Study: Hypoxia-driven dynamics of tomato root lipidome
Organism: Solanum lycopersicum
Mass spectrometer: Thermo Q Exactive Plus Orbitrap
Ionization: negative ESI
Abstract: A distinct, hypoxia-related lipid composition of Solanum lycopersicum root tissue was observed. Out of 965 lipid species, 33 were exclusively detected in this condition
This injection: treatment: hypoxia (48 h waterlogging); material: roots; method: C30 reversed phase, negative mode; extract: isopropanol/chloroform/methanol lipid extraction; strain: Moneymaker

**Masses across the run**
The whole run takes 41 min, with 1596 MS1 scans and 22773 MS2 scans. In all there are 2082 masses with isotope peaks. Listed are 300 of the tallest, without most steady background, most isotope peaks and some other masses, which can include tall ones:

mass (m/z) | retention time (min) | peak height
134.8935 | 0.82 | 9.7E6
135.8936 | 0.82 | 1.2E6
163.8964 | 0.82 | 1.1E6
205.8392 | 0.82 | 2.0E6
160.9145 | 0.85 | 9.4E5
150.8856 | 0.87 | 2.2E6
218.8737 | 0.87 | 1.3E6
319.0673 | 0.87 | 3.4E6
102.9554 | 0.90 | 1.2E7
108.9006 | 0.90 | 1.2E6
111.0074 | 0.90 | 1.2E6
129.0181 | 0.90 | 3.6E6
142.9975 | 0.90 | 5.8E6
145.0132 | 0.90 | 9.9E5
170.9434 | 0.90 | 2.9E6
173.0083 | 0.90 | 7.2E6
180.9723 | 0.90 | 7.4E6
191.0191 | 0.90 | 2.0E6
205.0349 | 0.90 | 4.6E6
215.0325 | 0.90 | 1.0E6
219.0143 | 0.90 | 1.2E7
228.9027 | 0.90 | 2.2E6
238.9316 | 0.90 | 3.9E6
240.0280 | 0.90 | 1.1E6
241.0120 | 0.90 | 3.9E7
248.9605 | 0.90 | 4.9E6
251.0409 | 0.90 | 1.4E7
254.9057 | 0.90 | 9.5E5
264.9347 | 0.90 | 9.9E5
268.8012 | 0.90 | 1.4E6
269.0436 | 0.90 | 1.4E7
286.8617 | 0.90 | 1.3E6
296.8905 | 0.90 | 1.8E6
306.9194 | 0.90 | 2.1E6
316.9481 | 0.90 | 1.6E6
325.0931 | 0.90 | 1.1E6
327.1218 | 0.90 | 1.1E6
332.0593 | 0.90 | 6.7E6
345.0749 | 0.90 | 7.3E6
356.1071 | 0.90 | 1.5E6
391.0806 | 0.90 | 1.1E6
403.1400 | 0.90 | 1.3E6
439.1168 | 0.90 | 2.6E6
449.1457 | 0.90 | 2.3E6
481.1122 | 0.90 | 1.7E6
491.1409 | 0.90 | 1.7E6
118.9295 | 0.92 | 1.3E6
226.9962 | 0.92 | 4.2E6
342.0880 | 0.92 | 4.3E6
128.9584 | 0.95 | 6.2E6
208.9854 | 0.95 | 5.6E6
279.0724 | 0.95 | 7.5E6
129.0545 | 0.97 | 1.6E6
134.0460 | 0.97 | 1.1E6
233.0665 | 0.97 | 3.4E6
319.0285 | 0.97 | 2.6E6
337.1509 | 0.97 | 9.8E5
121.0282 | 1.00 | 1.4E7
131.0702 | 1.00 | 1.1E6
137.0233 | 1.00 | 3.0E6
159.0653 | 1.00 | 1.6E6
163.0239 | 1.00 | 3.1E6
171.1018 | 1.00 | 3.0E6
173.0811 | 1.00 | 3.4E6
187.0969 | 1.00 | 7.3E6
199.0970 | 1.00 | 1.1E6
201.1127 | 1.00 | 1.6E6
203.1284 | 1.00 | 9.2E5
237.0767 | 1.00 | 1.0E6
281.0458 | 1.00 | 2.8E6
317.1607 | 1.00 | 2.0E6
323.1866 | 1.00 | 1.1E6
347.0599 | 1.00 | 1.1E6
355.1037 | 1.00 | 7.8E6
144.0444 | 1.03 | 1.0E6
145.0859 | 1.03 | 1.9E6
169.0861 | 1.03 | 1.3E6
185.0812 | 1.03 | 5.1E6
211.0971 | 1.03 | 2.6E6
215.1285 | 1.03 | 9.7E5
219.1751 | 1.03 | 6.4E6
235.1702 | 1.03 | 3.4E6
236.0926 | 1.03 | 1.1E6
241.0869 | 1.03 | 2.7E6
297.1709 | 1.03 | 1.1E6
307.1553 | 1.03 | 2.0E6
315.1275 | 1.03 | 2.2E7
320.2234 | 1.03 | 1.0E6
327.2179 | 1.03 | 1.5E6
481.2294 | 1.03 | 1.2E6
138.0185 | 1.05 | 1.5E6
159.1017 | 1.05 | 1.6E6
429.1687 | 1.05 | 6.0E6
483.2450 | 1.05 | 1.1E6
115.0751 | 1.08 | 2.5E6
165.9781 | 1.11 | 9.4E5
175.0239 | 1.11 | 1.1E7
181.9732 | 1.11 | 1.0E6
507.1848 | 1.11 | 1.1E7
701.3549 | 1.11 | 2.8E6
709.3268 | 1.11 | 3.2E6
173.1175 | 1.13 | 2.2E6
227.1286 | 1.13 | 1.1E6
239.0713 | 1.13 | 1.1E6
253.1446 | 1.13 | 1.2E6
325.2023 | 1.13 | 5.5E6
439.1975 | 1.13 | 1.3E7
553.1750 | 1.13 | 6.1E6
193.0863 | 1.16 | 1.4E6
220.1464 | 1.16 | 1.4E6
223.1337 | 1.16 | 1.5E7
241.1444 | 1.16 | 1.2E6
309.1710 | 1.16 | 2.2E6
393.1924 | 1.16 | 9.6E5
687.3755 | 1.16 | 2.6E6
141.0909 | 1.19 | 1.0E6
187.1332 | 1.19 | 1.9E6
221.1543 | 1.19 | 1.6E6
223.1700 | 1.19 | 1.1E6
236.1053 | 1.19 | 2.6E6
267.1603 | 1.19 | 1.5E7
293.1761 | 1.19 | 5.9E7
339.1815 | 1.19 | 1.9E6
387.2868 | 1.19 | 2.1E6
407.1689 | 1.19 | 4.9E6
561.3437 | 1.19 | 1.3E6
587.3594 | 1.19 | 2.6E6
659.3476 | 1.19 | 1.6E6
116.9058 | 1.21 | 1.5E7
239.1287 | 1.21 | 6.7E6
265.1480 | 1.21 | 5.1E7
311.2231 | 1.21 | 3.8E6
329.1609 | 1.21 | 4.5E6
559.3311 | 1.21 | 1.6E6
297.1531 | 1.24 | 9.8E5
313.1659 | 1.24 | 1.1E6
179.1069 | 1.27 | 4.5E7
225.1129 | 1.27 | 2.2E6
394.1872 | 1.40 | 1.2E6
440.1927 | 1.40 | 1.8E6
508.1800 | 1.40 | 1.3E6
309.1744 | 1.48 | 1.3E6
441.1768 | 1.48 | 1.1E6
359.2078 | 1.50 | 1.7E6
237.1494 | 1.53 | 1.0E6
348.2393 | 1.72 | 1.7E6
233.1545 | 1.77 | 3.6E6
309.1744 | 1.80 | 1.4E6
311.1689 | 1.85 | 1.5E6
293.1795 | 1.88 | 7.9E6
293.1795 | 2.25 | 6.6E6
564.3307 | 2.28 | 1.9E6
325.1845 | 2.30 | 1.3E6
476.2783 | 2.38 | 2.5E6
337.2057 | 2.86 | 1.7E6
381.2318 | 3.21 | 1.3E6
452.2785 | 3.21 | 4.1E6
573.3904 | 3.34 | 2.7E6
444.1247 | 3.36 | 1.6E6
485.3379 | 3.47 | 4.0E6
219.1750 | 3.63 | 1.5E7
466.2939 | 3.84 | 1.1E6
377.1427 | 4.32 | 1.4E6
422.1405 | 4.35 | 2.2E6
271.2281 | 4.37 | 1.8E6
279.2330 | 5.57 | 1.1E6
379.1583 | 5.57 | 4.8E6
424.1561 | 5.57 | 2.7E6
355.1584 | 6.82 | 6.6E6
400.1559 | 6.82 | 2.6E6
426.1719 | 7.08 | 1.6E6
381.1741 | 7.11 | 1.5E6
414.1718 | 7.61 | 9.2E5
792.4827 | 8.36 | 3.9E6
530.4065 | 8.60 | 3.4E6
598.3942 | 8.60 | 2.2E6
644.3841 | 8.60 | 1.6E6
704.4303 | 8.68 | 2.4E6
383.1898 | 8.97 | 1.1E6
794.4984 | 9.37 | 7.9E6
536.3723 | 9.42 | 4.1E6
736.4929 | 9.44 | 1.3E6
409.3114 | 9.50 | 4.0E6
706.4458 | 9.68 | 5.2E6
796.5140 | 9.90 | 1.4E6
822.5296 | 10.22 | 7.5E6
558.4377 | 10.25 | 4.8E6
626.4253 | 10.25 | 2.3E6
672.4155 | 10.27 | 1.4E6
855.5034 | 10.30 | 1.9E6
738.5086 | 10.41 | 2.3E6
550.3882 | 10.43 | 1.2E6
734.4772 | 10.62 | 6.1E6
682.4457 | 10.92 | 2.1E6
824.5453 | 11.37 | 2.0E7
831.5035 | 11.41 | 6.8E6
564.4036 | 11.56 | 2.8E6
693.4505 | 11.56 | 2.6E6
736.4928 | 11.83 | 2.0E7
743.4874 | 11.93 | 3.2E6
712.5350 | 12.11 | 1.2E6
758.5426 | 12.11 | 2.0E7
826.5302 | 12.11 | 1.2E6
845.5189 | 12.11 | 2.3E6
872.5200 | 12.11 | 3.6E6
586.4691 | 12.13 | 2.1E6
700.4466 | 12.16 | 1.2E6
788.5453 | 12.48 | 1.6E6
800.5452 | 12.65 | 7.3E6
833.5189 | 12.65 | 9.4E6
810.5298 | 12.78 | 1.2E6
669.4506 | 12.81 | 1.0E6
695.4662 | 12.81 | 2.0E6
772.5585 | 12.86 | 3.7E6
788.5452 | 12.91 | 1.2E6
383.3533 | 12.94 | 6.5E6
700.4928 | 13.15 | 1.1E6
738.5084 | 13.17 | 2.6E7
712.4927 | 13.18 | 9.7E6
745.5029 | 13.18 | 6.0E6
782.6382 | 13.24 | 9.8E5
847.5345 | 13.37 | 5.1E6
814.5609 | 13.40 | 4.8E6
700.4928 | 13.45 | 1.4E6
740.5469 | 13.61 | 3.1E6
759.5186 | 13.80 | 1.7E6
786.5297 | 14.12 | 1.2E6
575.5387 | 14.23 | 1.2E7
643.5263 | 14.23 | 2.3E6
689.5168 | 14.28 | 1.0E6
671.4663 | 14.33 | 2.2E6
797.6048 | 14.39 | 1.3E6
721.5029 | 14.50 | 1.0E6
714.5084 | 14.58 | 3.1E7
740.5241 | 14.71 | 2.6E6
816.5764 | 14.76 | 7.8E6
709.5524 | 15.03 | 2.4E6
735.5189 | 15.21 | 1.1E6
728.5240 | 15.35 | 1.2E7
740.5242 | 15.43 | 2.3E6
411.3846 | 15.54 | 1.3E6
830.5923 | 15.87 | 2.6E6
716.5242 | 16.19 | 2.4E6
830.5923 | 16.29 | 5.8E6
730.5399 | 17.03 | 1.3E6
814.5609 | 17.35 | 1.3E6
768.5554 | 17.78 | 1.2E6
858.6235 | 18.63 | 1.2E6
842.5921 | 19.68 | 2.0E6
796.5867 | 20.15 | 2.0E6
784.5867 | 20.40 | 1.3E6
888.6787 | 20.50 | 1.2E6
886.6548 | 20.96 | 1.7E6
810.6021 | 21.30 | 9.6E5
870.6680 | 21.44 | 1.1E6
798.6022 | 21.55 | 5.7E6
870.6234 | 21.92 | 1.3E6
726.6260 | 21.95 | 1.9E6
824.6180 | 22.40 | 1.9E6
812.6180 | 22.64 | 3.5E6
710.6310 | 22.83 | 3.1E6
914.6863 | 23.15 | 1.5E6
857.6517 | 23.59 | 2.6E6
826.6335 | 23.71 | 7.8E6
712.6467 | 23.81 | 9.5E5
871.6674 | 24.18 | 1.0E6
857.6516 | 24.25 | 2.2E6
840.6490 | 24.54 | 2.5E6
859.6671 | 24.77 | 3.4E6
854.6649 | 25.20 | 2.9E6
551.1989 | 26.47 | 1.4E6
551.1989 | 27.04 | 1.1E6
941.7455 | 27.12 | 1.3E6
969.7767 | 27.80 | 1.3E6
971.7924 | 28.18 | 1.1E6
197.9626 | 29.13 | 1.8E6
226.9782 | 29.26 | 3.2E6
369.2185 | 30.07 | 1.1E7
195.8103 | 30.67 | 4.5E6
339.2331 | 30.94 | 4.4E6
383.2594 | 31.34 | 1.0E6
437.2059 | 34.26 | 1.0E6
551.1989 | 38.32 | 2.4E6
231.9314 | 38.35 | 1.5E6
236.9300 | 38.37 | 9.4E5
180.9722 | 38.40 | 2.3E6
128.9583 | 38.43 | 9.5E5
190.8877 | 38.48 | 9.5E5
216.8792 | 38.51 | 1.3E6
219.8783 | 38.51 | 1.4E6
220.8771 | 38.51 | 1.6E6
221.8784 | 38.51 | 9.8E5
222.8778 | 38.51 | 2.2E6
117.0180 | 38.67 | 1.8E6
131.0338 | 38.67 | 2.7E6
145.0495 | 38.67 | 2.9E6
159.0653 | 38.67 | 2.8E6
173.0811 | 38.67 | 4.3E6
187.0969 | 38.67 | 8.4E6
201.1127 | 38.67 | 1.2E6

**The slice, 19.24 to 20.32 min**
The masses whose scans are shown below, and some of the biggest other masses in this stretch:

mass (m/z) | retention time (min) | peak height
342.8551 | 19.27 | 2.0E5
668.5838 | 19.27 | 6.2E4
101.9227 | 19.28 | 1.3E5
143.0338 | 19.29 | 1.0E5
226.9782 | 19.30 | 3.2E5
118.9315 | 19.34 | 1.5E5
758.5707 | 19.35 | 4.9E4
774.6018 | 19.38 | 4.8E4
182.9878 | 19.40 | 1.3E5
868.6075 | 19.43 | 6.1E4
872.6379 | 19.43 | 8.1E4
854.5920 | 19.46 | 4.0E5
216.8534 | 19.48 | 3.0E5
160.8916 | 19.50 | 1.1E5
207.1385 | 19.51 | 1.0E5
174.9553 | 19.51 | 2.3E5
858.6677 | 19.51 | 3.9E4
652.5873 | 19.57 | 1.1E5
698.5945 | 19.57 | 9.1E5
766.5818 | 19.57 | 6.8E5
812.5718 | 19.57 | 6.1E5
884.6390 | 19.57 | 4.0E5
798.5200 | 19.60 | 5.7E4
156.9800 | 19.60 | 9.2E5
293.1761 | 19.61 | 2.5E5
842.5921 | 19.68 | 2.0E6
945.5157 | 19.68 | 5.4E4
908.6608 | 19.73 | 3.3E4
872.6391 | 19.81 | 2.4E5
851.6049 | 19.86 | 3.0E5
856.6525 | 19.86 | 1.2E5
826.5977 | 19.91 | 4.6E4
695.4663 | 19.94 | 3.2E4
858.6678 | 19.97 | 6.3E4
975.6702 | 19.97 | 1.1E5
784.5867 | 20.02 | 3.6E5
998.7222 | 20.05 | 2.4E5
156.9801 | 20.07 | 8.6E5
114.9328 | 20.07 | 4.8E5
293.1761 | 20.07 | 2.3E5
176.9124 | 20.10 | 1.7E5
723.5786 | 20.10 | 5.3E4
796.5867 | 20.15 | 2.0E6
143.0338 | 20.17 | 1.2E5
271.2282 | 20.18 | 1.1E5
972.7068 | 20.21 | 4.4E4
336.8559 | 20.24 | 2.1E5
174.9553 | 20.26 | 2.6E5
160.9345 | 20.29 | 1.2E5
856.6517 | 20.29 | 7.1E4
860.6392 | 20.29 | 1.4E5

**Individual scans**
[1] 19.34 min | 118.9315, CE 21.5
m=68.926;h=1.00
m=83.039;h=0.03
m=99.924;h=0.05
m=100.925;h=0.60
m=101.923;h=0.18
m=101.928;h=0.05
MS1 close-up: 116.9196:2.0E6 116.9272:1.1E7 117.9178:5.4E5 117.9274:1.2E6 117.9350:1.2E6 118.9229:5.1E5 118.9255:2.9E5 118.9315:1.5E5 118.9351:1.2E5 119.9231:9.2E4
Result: Likely inorganic or metal-containing ion. Estimated probability 0.80. The spectrum may be mixed.

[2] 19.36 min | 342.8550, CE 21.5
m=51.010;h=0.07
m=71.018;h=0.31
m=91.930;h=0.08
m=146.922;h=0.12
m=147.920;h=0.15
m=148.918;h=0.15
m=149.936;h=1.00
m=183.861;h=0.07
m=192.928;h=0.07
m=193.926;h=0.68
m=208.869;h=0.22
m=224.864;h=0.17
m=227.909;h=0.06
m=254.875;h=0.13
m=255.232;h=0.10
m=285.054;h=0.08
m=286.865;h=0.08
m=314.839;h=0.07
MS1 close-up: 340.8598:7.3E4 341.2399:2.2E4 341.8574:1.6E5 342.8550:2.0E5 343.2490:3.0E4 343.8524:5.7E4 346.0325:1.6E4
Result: Likely inorganic or metal-containing ion. Estimated probability 0.80.

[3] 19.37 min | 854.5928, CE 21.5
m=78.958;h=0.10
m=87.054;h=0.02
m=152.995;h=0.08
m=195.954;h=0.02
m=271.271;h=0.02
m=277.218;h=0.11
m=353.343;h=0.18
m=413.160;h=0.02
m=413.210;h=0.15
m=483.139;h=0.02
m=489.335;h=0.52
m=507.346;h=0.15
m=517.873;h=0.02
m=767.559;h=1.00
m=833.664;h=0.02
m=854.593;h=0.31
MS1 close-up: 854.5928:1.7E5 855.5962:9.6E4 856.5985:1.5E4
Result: Ion C47H85NO10P-, likely [M-H]- of C47H86NO10P; structure open. Estimated probability 0.99. Likely class: Glycerophospholipids.
Peaks: m/z 277.218 C18H29O2-; m/z 353.343 C23H45O2-; m/z 413.210 C21H34O6P-; m/z 489.335 C26H50O6P-; m/z 507.346 C26H52O7P-; m/z 767.559 C44H80O8P- (loss of C3H5NO2); m/z 854.593 precursor

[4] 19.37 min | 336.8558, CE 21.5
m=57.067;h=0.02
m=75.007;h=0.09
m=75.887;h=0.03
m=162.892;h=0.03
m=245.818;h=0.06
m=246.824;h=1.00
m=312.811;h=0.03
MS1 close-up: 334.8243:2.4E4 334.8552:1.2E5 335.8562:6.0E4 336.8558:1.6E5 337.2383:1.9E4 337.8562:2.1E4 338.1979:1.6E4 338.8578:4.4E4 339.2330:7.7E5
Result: Likely inorganic or metal-containing ion. Estimated probability 0.80.

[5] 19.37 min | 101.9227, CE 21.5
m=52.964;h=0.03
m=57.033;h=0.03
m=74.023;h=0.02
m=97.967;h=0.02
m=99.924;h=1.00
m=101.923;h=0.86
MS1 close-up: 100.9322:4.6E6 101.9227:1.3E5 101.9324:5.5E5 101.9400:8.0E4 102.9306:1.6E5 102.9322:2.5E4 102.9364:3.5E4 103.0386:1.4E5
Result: Likely inorganic or metal-containing ion. A better scan would help confirm this. Estimated probability 0.78. The spectrum may be mixed.

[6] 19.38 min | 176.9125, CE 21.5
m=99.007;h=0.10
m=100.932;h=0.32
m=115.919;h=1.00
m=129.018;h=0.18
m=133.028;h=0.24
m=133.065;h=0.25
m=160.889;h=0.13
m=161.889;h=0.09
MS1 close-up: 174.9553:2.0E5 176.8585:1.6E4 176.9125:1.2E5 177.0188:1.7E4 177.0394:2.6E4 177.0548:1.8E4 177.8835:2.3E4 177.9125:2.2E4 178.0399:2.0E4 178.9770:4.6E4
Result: Likely inorganic or metal-containing ion. Estimated probability 0.80.

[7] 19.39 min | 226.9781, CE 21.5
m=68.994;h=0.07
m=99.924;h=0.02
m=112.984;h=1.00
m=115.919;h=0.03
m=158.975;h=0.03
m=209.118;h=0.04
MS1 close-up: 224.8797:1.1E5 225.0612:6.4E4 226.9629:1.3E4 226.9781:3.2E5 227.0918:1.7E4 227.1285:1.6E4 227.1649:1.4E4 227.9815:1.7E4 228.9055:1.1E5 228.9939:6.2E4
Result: Likely inorganic or metal-containing ion. A better scan would help confirm this. Estimated probability 0.78.

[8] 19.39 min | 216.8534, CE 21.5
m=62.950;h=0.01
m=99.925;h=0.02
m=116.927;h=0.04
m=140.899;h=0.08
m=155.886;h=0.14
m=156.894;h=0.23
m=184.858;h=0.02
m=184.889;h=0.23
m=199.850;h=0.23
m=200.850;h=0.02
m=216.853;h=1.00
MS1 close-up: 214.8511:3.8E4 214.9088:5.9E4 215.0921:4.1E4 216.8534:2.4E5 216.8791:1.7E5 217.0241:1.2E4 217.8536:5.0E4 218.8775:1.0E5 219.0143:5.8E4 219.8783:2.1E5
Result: Likely inorganic or metal-containing ion. Estimated probability 0.80.

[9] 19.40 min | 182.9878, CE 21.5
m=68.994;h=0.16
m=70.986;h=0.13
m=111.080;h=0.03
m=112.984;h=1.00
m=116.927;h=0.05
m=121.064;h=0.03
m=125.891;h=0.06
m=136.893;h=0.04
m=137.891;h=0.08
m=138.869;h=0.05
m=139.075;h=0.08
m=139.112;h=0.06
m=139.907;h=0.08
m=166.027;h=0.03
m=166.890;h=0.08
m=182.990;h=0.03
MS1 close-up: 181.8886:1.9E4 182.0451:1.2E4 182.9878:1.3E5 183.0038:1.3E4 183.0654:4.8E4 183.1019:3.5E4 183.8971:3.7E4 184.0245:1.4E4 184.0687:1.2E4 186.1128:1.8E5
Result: Likely inorganic or metal-containing ion. Estimated probability 0.80.

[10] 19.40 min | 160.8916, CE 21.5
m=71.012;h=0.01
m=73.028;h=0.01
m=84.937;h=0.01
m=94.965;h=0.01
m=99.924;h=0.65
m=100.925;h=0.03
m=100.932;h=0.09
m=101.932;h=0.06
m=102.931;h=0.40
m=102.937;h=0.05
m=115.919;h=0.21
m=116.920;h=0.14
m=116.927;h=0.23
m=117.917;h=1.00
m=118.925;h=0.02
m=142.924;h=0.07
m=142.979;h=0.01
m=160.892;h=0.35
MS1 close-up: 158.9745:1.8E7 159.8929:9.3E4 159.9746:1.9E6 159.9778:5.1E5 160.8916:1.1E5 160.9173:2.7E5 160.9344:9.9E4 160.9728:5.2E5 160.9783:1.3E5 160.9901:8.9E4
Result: Likely inorganic or metal-containing ion. Estimated probability 0.80. The spectrum may be mixed.

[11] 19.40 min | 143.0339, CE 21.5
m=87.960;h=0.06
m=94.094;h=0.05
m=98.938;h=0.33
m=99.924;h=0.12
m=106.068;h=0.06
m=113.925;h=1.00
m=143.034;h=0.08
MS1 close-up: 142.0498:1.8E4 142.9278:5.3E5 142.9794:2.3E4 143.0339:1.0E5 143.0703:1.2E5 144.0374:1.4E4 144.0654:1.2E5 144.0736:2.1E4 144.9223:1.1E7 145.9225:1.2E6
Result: Likely inorganic or metal-containing ion. Estimated probability 0.80. The spectrum may be mixed.

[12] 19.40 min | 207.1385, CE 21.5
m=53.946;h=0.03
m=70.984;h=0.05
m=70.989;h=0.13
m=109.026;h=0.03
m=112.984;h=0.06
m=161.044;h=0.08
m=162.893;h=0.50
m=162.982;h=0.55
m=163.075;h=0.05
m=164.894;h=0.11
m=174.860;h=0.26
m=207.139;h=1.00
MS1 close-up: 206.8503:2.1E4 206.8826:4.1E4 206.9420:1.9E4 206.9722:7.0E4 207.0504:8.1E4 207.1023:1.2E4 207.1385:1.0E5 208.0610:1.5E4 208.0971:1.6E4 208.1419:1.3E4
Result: Likely inorganic or metal-containing ion. Estimated probability 0.80. The spectrum may be mixed.

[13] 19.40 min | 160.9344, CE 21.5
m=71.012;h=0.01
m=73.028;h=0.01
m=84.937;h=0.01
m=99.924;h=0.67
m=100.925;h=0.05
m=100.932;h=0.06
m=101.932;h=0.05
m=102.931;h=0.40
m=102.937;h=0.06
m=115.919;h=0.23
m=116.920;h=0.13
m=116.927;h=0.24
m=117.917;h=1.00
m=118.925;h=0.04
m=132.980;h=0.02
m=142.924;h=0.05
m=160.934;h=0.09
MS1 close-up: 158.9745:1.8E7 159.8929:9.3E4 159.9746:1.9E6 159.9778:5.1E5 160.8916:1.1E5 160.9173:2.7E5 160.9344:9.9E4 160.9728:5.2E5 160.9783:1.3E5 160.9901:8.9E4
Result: Likely inorganic or metal-containing ion. Estimated probability 0.80. The spectrum may be mixed.

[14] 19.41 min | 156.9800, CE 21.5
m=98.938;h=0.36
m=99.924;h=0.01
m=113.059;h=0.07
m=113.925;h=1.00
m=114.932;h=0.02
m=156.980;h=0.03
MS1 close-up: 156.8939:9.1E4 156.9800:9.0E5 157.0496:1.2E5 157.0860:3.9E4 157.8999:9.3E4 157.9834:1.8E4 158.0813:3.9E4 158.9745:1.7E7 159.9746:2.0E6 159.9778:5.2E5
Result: Likely inorganic or metal-containing ion. Estimated probability 0.80.

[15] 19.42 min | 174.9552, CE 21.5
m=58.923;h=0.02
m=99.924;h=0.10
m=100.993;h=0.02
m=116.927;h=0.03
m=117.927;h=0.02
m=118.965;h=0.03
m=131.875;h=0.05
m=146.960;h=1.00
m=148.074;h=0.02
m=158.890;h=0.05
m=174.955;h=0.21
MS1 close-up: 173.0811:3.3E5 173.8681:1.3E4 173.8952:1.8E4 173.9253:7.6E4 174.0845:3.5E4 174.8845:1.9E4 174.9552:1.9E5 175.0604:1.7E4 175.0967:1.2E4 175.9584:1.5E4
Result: Likely inorganic or metal-containing ion. Estimated probability 0.80.

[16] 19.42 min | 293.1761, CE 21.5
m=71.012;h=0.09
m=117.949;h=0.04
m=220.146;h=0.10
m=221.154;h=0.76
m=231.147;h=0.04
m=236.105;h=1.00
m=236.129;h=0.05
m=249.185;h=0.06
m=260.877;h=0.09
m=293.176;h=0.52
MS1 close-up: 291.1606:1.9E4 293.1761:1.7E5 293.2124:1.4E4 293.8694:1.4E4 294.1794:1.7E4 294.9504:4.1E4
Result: Ion C17H25O4-, likely [M-H]- of C17H26O4; structure open. Estimated probability 0.99.
Chance of each structure for C17H26O4 [M-H]-: CC(C)(C)C1=CC(O)(CCC(=O)O)C=C(C(C)(C)C)C1=O (37%); CCOC(=O)C1=CC(O)(C(C)(C)C)C(=O)C(C(C)(C)C)=C1 (4%); (3,5-ditert-butyl-4-hydroxyphenyl) 3-hydroxypropanoate, CC(C)(C)c1cc(OC(=O)CCO)cc(C(C)(C)C)c1O (4%); none of these (55%)
Peaks: m/z 221.154 C14H21O2- (loss of C3H4O2); m/z 236.105 C13H16O4-•; m/z 249.185 C16H25O2- (loss of CO2); m/z 293.176 precursor

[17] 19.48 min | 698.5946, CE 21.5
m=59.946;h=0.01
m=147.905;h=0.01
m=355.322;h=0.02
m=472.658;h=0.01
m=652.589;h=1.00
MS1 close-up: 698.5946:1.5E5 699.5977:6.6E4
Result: Ion formula C41H80NO7-; adduct and structure open. Estimated probability 0.99. Likely class: Sphingolipids.
Peaks: m/z 652.589 C40H78NO5- (loss of CH2O2)

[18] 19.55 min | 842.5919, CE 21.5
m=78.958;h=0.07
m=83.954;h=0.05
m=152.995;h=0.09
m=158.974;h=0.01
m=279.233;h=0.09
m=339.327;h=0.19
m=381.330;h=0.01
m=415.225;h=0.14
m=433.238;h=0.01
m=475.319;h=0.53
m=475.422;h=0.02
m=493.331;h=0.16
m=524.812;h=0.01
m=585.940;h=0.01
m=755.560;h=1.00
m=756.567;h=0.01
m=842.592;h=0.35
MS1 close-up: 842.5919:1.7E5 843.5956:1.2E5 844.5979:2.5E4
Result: Ion C46H85NO10P-, likely [M-H]- of C46H86NO10P; structure open. Estimated probability 1.00. Likely class: Glycerophospholipids.
Peaks: m/z 279.233 C18H31O2-; m/z 339.327 C22H43O2-; m/z 415.225 C21H36O6P-; m/z 475.319 C25H48O6P-; m/z 493.331 C28H48NO4P-•; m/z 755.560 C43H80O8P- (loss of C3H5NO2); m/z 842.592 precursor

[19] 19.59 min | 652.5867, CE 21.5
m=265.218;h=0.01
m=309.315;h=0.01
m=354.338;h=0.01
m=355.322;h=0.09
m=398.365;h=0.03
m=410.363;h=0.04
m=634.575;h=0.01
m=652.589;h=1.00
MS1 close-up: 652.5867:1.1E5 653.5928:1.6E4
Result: Elutes with scan 17, and the two masses fit one molecule, C40H79NO5, as [M+HCOO]- there and [M-H]- here. Tentatively the lipid Cer 40:1;O4 (C40H79NO5, [M-H]-). Estimated probability 0.97.
Peaks: m/z 265.218 C17H29O2-; m/z 309.315 C21H41O-; m/z 354.338 C22H44NO2-; m/z 355.322 C22H43O3-; m/z 398.365 C24H48NO3-; m/z 410.363 C25H48NO3-; m/z 652.589 precursor

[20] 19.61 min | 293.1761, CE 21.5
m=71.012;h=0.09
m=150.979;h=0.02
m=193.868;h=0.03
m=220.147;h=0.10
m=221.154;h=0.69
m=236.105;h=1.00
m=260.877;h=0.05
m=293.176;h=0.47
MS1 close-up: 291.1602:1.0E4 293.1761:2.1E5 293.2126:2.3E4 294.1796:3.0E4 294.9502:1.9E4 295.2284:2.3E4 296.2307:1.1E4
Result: Ion formula C17H25O4-; adduct and structure open. Estimated probability 1.00.
Peaks: m/z 221.154 C14H21O2- (loss of C3H4O2); m/z 236.105 C13H16O4-•; m/z 293.176 precursor

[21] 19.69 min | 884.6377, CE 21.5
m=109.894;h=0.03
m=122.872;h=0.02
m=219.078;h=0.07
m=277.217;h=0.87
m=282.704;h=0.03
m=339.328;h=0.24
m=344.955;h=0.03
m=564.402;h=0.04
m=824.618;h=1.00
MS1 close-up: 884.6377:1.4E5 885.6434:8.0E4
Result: Fragments are those of a phosphatidylcholine. Mass fits PC 18:3_22:0, C48H90NO8P, as [M+HCOO]-.
Peaks: m/z 277.217 C18H29O2-; m/z 824.618 C47H87NO8P- (loss of C2H4O2)

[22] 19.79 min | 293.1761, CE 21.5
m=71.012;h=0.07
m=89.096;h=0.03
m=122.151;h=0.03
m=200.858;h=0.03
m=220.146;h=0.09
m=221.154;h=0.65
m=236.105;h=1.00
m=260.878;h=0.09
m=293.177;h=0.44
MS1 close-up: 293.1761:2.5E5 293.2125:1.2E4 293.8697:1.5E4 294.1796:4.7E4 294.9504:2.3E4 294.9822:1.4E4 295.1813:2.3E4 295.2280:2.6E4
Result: Ion C17H25O4-, likely [M-H]- of C17H26O4; structure open. Estimated probability 0.99.
Chance of each structure for C17H26O4 [M-H]-: CC(C)(C)C1=CC(O)(CCC(=O)O)C=C(C(C)(C)C)C1=O (37%); CCOC(=O)C1=CC(O)(C(C)(C)C)C(=O)C(C(C)(C)C)=C1 (4%); (3,5-ditert-butyl-4-hydroxyphenyl) 3-hydroxypropanoate, CC(C)(C)c1cc(OC(=O)CCO)cc(C(C)(C)C)c1O (4%); none of these (55%)
Peaks: m/z 221.154 C14H21O2- (loss of C3H4O2); m/z 236.105 C13H16O4-•; m/z 293.177 precursor

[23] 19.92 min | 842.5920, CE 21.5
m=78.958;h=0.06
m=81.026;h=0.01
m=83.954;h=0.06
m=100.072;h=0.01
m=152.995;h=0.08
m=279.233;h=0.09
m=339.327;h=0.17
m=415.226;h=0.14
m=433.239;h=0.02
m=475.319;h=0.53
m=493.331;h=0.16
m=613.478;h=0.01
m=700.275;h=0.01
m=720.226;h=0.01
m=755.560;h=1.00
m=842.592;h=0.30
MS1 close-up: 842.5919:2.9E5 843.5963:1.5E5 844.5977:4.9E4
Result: Ion C46H85NO10P-, likely [M-H]- of C46H86NO10P; structure open. Estimated probability 1.00. Likely class: Glycerophospholipids.
Peaks: m/z 279.233 C18H31O2-; m/z 339.327 C22H43O2-; m/z 415.226 C21H36O6P-; m/z 475.319 C25H48O6P-; m/z 493.331 C25H50O7P-; m/z 755.560 C43H80O8P- (loss of C3H5NO2); m/z 842.592 precursor

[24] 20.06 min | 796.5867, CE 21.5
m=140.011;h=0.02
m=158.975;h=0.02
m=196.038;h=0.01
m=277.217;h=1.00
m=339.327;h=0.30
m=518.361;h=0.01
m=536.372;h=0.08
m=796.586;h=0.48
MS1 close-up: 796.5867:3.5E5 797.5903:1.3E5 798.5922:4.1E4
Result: Lipid: PE 18:3_22:0 (C45H84NO8P, [M-H]-).
Peaks: m/z 277.217 C18H29O2-; m/z 339.327 C22H43O2-; m/z 536.372 C27H55NO7P-; m/z 796.586 precursor

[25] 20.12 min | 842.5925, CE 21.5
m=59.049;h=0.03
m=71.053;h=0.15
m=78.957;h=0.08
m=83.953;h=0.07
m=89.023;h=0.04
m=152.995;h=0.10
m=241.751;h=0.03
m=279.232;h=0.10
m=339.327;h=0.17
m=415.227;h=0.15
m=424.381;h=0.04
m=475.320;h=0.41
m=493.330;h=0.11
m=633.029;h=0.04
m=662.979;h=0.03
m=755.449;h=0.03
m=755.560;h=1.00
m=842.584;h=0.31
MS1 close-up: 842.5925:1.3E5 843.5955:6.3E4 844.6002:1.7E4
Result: Ion formula C46H85NO10P-; adduct and structure open. Estimated probability 1.00. Likely class: Glycerophospholipids.
Peaks: m/z 279.232 C18H31O2-; m/z 339.327 C22H43O2-; m/z 415.227 C28H31O3-; m/z 424.381 C26H50NO3-; m/z 475.320 C25H48O6P-; m/z 493.330 C25H50O7P-; m/z 755.560 C43H80O8P- (loss of C3H5NO2); m/z 842.584 precursor

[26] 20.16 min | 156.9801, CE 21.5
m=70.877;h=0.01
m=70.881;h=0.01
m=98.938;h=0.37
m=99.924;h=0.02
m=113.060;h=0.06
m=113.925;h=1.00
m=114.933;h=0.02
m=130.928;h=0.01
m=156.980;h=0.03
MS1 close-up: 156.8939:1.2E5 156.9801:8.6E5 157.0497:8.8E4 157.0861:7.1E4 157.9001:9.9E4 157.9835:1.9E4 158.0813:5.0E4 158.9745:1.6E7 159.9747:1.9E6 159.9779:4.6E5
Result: Likely inorganic or metal-containing ion. Estimated probability 0.80.

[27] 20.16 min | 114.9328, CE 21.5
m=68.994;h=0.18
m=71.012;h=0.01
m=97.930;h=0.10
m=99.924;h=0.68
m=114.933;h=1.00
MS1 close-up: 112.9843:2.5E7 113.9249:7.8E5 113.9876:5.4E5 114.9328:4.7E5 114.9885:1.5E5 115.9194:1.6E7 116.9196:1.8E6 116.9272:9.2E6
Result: Likely inorganic or metal-containing ion. A better scan would help confirm this. Estimated probability 0.78.

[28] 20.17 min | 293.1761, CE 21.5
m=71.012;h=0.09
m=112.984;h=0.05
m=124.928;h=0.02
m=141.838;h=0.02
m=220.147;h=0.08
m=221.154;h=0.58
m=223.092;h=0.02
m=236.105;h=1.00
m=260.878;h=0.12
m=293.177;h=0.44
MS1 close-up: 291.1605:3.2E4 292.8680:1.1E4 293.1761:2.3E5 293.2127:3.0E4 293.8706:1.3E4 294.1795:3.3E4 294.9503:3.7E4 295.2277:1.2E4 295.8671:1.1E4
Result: Ion C17H25O4-, likely [M-H]- of C17H26O4; structure open. Estimated probability 0.99.
Chance of each structure for C17H26O4 [M-H]-: CC(C)(C)C1=CC(O)(CCC(=O)O)C=C(C(C)(C)C)C1=O (37%); CCOC(=O)C1=CC(O)(C(C)(C)C)C(=O)C(C(C)(C)C)=C1 (4%); (3,5-ditert-butyl-4-hydroxyphenyl) 3-hydroxypropanoate, CC(C)(C)c1cc(OC(=O)CCO)cc(C(C)(C)C)c1O (4%); none of these (55%)
Peaks: m/z 221.154 C14H21O2- (loss of C3H4O2); m/z 236.105 C13H16O4-•; m/z 293.177 precursor

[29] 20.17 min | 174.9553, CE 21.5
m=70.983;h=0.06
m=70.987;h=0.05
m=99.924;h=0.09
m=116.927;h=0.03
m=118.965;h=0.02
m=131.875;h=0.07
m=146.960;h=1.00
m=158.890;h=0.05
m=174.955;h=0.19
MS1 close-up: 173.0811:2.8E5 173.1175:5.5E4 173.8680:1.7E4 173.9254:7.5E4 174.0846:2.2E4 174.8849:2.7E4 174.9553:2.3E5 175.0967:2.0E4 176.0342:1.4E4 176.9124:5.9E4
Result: Likely inorganic or metal-containing ion. Estimated probability 0.80.

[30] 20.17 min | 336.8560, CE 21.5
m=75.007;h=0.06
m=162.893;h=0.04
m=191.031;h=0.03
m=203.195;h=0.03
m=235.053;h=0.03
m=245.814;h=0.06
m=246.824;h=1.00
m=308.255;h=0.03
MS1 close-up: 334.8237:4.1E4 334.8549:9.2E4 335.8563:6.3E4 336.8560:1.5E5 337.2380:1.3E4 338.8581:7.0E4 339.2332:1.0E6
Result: Likely inorganic or metal-containing ion. Estimated probability 0.80.

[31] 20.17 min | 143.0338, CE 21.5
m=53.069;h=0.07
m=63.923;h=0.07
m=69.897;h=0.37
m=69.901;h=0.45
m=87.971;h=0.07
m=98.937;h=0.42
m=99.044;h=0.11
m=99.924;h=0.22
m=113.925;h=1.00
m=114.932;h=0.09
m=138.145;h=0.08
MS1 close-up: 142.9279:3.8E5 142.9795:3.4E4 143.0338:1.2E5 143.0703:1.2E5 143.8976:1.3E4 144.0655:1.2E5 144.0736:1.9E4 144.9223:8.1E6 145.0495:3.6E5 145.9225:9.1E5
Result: Likely inorganic or metal-containing ion. A better scan would help confirm this. Estimated probability 0.78. The spectrum may be mixed.

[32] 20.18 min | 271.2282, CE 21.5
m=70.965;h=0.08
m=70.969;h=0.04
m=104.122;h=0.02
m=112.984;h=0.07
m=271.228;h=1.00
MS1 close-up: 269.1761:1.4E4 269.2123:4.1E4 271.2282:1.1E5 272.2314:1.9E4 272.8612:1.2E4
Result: Best ion formula, uncertain: C16H31O3-. A better scan would help confirm this.

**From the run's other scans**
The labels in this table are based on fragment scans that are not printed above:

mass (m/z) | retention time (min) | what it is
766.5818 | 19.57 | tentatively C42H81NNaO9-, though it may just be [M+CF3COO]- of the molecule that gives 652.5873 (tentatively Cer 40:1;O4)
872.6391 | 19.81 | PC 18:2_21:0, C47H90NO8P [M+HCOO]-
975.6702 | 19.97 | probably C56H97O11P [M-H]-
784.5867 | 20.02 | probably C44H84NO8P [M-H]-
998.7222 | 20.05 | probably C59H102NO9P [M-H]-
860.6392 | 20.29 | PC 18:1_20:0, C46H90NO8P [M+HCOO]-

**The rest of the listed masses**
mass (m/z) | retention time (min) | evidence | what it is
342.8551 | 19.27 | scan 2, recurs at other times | probably an inorganic or metal-containing ion (perhaps background, or a peak's tail)
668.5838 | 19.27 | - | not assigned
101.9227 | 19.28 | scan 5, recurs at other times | probably an inorganic or metal-containing ion (perhaps background, or a peak's tail)
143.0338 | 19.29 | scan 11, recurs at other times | probably an inorganic or metal-containing ion (perhaps background, or a peak's tail)
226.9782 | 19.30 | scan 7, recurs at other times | probably an inorganic or metal-containing ion (perhaps background, or a peak's tail)
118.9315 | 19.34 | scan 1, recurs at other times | probably an inorganic or metal-containing ion (perhaps background, or a peak's tail)
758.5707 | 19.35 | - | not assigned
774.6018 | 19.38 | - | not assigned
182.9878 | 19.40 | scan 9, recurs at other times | probably an inorganic or metal-containing ion (perhaps background, or a peak's tail)
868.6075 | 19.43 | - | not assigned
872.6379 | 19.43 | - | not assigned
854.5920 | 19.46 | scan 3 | probably C47H86NO10P [M-H]-
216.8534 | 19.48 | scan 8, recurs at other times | probably an inorganic or metal-containing ion (perhaps background, or a peak's tail)
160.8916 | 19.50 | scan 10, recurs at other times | probably an inorganic or metal-containing ion (perhaps background, or a peak's tail)
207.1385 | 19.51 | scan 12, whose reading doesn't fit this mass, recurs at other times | not assigned (perhaps background, or a peak's tail)
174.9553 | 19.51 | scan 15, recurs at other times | probably an inorganic or metal-containing ion (perhaps background, or a peak's tail)
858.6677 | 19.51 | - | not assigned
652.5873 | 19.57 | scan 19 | tentatively Cer 40:1;O4, C40H79NO5 [M-H]-
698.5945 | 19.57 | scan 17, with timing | probably [M+HCOO]- of the molecule that gives 652.5873 (tentatively Cer 40:1;O4)
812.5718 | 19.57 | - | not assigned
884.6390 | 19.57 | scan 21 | PC 18:3_22:0, C48H90NO8P [M+HCOO]-
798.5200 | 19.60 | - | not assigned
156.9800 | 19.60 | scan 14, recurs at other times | probably an inorganic or metal-containing ion (perhaps background, or a peak's tail)
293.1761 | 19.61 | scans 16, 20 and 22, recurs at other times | probably C17H26O4 [M-H]- (perhaps background, or a peak's tail)
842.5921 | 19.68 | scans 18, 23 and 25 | probably C46H86NO10P [M-H]-
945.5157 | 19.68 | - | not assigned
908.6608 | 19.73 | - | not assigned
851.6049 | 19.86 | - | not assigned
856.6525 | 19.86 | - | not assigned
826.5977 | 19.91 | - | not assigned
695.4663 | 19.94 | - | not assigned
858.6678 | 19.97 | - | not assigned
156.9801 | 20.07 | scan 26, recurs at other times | probably an inorganic or metal-containing ion (perhaps background, or a peak's tail)
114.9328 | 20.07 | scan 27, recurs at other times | probably an inorganic or metal-containing ion (perhaps background, or a peak's tail)
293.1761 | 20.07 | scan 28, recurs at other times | probably C17H26O4 [M-H]- (perhaps background, or a peak's tail)
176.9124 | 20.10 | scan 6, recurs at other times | probably an inorganic or metal-containing ion (perhaps background, or a peak's tail)
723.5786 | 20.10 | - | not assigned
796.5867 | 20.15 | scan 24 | PE 18:3_22:0, C45H84NO8P [M-H]-
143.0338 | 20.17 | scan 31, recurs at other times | probably an inorganic or metal-containing ion (perhaps background, or a peak's tail)
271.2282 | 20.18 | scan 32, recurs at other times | tentatively C16H31O3- (perhaps background, or a peak's tail)
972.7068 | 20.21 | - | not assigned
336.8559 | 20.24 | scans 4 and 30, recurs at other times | probably an inorganic or metal-containing ion (perhaps background, or a peak's tail)
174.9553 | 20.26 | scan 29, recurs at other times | probably an inorganic or metal-containing ion (perhaps background, or a peak's tail)
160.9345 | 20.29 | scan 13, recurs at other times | probably an inorganic or metal-containing ion (perhaps background, or a peak's tail)
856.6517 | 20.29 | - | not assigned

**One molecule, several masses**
- At 19.57 min, 2 masses probably come from one molecule, tentatively Cer 40:1;O4 (C40H79NO5): 652.5873 [M-H]- and 698.5945 [M+HCOO]-.